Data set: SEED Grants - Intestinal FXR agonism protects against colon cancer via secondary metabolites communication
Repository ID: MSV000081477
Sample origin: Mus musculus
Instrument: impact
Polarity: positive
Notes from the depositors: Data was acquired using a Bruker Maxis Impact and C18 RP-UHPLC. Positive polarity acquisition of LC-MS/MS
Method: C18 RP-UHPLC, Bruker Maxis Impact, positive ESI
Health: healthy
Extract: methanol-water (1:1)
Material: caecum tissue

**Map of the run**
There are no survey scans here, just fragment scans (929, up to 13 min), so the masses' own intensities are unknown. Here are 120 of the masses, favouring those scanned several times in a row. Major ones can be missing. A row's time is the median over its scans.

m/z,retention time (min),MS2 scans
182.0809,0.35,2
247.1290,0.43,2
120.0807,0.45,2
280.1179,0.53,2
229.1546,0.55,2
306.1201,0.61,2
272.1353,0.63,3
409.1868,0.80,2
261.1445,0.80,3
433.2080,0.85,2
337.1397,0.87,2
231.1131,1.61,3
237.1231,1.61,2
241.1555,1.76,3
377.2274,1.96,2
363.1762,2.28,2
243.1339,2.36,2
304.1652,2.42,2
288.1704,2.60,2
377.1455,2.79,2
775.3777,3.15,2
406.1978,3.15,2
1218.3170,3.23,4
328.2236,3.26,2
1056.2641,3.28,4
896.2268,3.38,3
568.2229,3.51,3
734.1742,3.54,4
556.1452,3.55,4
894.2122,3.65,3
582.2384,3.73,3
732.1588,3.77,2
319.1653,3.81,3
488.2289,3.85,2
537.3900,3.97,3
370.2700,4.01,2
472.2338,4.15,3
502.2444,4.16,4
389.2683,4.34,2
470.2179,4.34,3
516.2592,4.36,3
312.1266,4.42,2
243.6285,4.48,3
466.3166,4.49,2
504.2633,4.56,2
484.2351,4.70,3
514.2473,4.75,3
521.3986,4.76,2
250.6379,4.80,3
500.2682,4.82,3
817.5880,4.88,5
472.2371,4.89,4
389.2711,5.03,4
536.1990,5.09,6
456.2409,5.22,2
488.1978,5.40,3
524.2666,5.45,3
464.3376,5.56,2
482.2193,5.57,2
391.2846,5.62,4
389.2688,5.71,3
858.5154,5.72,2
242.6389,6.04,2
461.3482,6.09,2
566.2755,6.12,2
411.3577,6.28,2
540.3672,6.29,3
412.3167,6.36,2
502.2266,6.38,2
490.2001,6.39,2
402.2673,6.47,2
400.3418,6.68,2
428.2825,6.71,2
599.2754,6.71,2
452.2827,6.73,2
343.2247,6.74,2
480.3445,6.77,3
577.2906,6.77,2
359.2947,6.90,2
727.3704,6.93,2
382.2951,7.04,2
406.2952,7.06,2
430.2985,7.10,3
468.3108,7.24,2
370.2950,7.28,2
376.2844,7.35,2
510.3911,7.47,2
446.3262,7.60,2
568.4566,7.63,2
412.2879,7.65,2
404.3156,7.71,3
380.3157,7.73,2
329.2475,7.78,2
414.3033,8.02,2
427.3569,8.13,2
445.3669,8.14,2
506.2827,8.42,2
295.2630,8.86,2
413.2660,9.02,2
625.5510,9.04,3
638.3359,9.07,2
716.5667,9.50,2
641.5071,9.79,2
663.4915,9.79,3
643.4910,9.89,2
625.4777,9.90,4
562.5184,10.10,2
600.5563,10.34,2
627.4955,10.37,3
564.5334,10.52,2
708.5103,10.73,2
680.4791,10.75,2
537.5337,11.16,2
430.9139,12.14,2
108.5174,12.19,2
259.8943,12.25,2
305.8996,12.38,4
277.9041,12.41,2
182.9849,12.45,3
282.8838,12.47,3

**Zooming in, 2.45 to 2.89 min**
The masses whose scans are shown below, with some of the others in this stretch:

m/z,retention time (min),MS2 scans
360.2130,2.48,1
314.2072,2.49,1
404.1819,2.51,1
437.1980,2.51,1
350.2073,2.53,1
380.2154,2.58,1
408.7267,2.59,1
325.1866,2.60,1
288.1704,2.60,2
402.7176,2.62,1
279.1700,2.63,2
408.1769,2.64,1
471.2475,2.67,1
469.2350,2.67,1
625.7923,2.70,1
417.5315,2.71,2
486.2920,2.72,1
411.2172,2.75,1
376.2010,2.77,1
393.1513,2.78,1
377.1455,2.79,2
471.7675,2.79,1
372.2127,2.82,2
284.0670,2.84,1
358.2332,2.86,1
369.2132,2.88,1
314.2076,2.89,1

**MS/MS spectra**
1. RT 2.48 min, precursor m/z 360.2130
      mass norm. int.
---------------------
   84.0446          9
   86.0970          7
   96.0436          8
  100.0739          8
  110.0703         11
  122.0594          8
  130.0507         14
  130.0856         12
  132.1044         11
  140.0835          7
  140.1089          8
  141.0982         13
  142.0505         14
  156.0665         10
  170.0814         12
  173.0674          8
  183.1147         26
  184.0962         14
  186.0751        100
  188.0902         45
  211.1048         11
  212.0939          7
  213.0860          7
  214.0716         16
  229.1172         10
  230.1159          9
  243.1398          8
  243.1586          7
Small ions: 170.0814 C8H12NO3+, 86.0970 C5H12N+, 84.0446 C4H6NO+.

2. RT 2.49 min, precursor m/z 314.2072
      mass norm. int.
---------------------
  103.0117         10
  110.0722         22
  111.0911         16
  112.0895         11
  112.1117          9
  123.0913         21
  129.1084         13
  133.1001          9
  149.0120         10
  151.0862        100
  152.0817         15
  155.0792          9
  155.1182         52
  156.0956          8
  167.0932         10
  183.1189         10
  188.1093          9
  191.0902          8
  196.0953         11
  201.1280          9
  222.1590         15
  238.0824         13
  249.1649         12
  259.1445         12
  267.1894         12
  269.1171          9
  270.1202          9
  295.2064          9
Ion formula probably C15H28N3O4+. (p = 0.63).
Peaks: 111.0911: C6H11N2+; 112.1117: C7H14N+; 123.0913: C7H11N2+ (loss of C8H17NO4); 133.1001: C10H13+ (loss of C5H15N3O4); 151.0862: C8H11N2O+ (loss of C7H17NO3); 152.0817: C7H10N3O+ (loss of C8H18O3); 155.1182: C8H15N2O+ (loss of C7H13NO3); 201.1280: C14H17O+; 222.1590: C12H20N3O+ (loss of C3H8O3)

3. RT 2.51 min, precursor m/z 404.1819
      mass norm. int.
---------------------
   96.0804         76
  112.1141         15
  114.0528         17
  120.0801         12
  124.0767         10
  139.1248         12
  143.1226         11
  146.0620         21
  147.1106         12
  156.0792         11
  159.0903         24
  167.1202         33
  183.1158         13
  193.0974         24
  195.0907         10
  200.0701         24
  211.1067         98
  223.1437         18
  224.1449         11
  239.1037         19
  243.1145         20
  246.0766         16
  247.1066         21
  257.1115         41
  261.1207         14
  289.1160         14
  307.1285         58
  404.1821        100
Small ions: 120.0801 C8H10N+, 96.0804 C6H10N+.

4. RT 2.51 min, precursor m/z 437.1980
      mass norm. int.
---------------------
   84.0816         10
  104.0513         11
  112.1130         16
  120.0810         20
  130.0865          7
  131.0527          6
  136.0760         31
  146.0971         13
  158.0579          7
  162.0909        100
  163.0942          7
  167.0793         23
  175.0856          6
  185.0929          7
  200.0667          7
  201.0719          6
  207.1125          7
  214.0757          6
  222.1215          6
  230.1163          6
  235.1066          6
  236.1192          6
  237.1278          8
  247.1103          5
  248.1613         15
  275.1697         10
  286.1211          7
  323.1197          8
Small ions: 136.0760 C8H10NO+, 130.0865 C6H12NO2+, 120.0810 C8H10N+.

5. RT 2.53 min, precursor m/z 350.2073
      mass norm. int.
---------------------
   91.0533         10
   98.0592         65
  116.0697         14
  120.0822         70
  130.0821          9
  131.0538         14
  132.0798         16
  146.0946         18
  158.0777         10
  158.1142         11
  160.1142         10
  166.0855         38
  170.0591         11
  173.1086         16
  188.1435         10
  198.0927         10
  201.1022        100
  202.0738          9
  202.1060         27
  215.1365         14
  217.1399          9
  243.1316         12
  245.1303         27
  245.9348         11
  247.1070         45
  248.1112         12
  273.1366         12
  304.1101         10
Ion formula probably C18H28N3O4+. (p = 0.54).
Peaks: 91.0533: C7H7+; 98.0592: C5H8NO+; 116.0697: C5H10NO2+; 132.0798: C9H10N+; 166.0855: C9H12NO2+ (loss of C9H16N2O2); 170.0591: C11H8NO+; 188.1435: C13H18N+ (loss of C5H10N2O4); 201.1022: C12H13N2O+ (loss of C6H15NO3); 247.1070: C13H15N2O3+ (loss of C5H13NO); 273.1366: C16H19NO3+•

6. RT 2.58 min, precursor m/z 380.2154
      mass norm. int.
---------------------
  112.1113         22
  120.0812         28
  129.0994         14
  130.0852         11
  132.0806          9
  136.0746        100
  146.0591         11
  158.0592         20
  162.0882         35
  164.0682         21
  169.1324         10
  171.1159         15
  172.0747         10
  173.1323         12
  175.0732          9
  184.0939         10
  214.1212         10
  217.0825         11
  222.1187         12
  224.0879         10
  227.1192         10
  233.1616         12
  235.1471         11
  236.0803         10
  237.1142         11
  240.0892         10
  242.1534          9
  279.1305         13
Small ions: 173.1323 C13H17+, 132.0806 C9H10N+, 120.0812 C8H10N+, 112.1113 C7H14N+.

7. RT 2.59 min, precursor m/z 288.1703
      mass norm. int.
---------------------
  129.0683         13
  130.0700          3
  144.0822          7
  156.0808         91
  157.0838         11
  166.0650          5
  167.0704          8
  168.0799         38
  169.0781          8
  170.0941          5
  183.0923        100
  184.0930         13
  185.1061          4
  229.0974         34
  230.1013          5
Ion formula probably C16H22N3O2+. (p = 0.62).
Peaks: 156.0808: C11H10N+ (loss of C5H12N2O2); 168.0799: C12H10N+ (loss of C4H12N2O2); 183.0923: C12H11N2+ (loss of C4H11NO2); 185.1061: C12H13N2+ (loss of C4H9NO2); 229.0974: C13H13N2O2+ (loss of C3H9N)

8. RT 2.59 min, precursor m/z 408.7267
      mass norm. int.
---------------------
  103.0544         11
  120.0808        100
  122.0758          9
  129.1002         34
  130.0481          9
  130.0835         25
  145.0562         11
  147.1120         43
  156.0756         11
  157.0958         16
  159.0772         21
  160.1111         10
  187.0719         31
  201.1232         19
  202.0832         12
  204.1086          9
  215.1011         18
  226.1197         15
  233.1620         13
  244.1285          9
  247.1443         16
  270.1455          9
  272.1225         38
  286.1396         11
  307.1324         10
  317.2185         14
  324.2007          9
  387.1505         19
Small ions: 147.1120 C6H15N2O2+, 120.0808 C8H10N+, 103.0544 C8H7+.

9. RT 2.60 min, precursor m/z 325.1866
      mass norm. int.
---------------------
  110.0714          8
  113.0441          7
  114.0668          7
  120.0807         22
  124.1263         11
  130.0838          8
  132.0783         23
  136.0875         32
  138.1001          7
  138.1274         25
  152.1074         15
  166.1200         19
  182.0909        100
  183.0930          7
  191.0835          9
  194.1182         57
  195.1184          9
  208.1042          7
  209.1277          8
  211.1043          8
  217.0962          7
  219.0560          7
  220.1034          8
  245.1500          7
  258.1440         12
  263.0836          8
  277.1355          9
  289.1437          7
Small ions: 152.1074 C9H14NO+, 138.1274 C9H16N+, 120.0807 C8H10N+, 110.0714 C5H8N3+.

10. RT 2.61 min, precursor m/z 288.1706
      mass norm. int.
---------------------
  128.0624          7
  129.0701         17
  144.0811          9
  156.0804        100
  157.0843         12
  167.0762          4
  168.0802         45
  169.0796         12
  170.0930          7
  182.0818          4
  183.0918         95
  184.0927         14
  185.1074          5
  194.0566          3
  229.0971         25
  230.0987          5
Ion formula probably C16H22N3O2+. (p = 0.62).
Peaks: 129.0701: C10H9+ (loss of C6H13N3O2); 144.0811: C10H10N+ (loss of C6H12N2O2); 156.0804: C11H10N+ (loss of C5H12N2O2); 168.0802: C12H10N+ (loss of C4H12N2O2); 170.0930: C7H12N3O2+ (loss of C9H10); 183.0918: C12H11N2+ (loss of C4H11NO2); 185.1074: C12H13N2+ (loss of C4H9NO2); 229.0971: C13H13N2O2+ (loss of C3H9N)

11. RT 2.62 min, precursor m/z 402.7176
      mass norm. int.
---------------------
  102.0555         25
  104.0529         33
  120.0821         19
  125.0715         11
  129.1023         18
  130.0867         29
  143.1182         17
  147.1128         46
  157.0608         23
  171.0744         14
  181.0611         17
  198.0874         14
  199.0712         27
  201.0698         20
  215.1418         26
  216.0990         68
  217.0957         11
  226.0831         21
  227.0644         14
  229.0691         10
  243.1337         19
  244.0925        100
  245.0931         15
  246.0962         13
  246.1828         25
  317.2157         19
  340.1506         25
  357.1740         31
Small ions: 157.0608 C6H9N2O3+, 147.1128 C6H15N2O2+, 143.1182 C7H15N2O+, 130.0867 C6H12NO2+, 129.1023 C6H13N2O+, 125.0715 C6H9N2O+.

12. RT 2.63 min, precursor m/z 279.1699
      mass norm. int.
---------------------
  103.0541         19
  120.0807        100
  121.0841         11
Tentatively 2-[[(2S)-2-amino-3-phenylpropanoyl]amino]hexanoic acid, CCCCC(NC(=O)C(N)Cc1ccccc1)C(=O)O or a related isomer (C15H22N2O3, [M+H]+). (p = 0.52).
Peaks: 103.0541: C8H7+ (loss of C7H16N2O3); 120.0807: C8H10N+ (loss of C7H13NO3)

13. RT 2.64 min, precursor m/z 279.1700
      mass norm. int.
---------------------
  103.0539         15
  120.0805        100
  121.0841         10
Tentatively 2-[[(2S)-2-amino-3-phenylpropanoyl]amino]hexanoic acid, CCCCC(NC(=O)C(N)Cc1ccccc1)C(=O)O or a related isomer (C15H22N2O3, [M+H]+). (p = 0.52).
Peaks: 103.0539: C8H7+ (loss of C7H16N2O3); 120.0805: C8H10N+ (loss of C7H13NO3)

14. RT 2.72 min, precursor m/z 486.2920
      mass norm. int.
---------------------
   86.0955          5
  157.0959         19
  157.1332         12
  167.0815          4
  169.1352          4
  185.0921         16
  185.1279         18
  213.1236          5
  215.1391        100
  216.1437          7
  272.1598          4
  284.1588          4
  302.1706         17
Likely formula C22H39N5O7 ([M+H]+, ion C22H40N5O7+). (p = 0.98).
Chance of each structure for C22H39N5O7 [M+H]+: CC(C)CC(N)C(=O)NC(C)C(=O)NC(CO)C(=O)N1CCCC1C(=O)NC(C(=O)O)C(C)C (in silico): 0.09; CC(C)CC(NC(=O)C(C)N)C(=O)NC(CO)C(=O)N1CCCC1C(=O)NC(C(=O)O)C(C)C (in silico): 0.03; none of these: 0.88
Peaks: 86.0955: C5H12N+; 157.1332: C8H17N2O+; 185.0921: C8H13N2O3+; 185.1279: C9H17N2O2+; 213.1236: C10H17N2O3+; 215.1391: C10H19N2O3+; 302.1706: C13H24N3O5+ (loss of C9H16N2O2)

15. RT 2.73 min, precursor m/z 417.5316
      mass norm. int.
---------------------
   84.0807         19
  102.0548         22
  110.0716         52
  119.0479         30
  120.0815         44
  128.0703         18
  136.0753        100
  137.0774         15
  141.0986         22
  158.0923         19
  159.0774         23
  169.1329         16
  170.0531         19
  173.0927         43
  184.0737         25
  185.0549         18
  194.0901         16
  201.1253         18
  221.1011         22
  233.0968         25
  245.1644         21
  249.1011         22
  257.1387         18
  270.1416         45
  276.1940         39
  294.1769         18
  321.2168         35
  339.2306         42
Small ions: 158.0923 C6H12N3O2+, 136.0753 C8H10NO+, 128.0703 C6H10NO2+, 102.0548 C4H8NO2+, 84.0807 C5H10N+.

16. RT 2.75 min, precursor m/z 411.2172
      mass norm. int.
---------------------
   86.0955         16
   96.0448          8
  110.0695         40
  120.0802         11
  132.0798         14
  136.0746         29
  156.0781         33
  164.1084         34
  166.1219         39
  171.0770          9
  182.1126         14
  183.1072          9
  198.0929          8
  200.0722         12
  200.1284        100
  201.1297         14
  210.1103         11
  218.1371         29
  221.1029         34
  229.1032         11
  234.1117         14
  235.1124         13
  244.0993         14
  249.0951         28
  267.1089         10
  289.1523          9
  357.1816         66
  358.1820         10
Small ions: 120.0802 C8H10N+, 96.0448 C5H6NO+.

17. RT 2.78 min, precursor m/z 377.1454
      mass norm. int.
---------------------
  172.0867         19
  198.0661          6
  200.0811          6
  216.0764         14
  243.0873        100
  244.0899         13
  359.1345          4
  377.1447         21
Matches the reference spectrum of Riboflavin. Formula C17H20N4O6, ion [M+H]+, structure Cc1cc2nc3c(=O)[nH]c(=O)nc-3n(CC(O)C(O)C(O)CO)c2cc1C.
Peaks: 172.0867: C10H10N3+; 198.0661: C11H8N3O+ (loss of C6H13NO5); 200.0811: C11H10N3O+ (loss of C6H11NO5); 243.0873: C12H11N4O2+ (loss of C5H10O4); 359.1345: C17H19N4O5+ (loss of H2O); 377.1447: C17H21N4O6+ precursor

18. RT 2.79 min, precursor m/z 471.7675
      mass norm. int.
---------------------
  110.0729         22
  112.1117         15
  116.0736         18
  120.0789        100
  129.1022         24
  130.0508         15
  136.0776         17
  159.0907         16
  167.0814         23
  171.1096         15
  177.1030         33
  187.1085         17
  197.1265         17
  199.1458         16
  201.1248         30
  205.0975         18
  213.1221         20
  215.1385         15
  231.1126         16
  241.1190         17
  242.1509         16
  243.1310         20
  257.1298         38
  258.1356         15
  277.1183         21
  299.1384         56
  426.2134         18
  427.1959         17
Small ions: 167.0814 C8H11N2O2+, 129.1022 C6H13N2O+, 112.1117 C7H14N+.

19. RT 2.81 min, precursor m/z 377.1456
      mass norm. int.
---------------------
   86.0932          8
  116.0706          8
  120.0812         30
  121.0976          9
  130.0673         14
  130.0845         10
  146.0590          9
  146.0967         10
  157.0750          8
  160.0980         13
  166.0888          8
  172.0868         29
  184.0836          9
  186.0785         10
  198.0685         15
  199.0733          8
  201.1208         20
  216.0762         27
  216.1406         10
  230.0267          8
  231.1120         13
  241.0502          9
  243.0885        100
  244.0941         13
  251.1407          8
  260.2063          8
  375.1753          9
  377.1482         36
[M+H]+ of C17H20N4O6; best candidate, uncertain: Riboflavin, Cc1cc2nc3c(=O)[nH]c(=O)nc-3n(CC(O)C(O)C(O)CO)c2cc1C. (p = 0.58). Class: Pteridines and derivatives.
Chance of each structure for C17H20N4O6 [M+H]+: Riboflavin, Cc1cc2nc3c(=O)[nH]c(=O)nc-3n(CC(O)C(O)C(O)CO)c2cc1C: 0.58; Cc1ccc2c(nc3c(=O)[nH]c(=O)nc-3n2CC(O)C(O)C(O)CO)c1C: 0.11; none of these: 0.31
Peaks: 116.0706: C5H10NO2+; 120.0812: C8H10N+; 121.0976: C4H13N2O2+; 146.0590: C9H8NO+; 146.0967: C10H12N+; 157.0750: C10H9N2+; 172.0868: C10H10N3+; 216.0762: C11H10N3O2+ (loss of C6H11NO4); 231.1120: C13H15N2O2+ (loss of C4H6N2O4); 241.0502: C14H9O4+ (loss of C3H12N4O2); 243.0885: C14H13NO3+•; 377.1482: C17H21N4O6+ precursor

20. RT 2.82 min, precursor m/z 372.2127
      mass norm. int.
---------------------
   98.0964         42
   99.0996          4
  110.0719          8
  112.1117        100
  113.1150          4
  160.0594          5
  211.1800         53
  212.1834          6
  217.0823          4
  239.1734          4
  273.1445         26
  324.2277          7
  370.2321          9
Ion formula probably C17H30N3O6+. Another ion of the same compound would help confirm this. (p = 0.51).
Peaks: 98.0964: C6H12N+; 110.0719: C5H8N3+; 112.1117: C7H14N+; 160.0594: C6H10NO4+; 211.1800: C12H23N2O+ (loss of C5H7NO5); 217.0823: C8H13N2O5+ (loss of C9H17NO); 273.1445: C12H21N2O5+ (loss of C5H9NO)

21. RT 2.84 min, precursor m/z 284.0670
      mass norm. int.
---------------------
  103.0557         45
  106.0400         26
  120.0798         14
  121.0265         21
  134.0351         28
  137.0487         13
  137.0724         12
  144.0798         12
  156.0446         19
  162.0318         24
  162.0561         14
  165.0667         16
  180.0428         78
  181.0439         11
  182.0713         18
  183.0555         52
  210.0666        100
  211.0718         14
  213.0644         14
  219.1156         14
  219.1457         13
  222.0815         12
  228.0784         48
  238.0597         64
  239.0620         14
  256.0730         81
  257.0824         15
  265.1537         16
Ion formula probably C14H10N3O4+.

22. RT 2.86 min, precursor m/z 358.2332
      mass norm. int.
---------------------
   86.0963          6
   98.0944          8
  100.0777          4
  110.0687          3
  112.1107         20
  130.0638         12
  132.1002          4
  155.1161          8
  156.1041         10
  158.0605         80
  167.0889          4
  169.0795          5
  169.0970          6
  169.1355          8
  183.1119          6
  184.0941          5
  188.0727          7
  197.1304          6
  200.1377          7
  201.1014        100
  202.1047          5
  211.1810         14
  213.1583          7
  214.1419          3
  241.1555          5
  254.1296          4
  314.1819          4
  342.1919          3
Small ions: 169.0970 C8H13N2O2+, 86.0963 C5H12N+.

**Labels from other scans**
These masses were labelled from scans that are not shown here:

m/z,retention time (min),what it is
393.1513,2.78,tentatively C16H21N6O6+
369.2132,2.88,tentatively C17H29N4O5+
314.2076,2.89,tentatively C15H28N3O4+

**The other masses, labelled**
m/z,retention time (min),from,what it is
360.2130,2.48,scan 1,unknown
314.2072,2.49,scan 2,tentatively C15H28N3O4+
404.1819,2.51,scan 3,unknown
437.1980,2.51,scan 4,unknown
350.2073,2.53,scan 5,tentatively C18H28N3O4+
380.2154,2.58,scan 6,unknown
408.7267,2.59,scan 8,unknown
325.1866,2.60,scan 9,unknown
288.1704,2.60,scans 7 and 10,tentatively C16H22N3O2+
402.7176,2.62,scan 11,unknown
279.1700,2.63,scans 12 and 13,"tentatively 2-[[(2S)-2-amino-3-phenylpropanoyl]amino]hexanoic acid or an isomer, C15H22N2O3 [M+H]+"
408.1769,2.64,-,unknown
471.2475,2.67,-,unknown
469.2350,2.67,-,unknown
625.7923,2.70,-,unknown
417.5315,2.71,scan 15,unknown
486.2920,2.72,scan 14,probably C22H39N5O7 [M+H]+
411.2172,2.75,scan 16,unknown
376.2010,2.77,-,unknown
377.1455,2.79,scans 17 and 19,"putatively Riboflavin, C17H20N4O6 [M+H]+"
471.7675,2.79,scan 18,unknown
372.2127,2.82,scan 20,tentatively C17H30N3O6+
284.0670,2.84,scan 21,tentatively C14H10N3O4+
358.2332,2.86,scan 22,unknown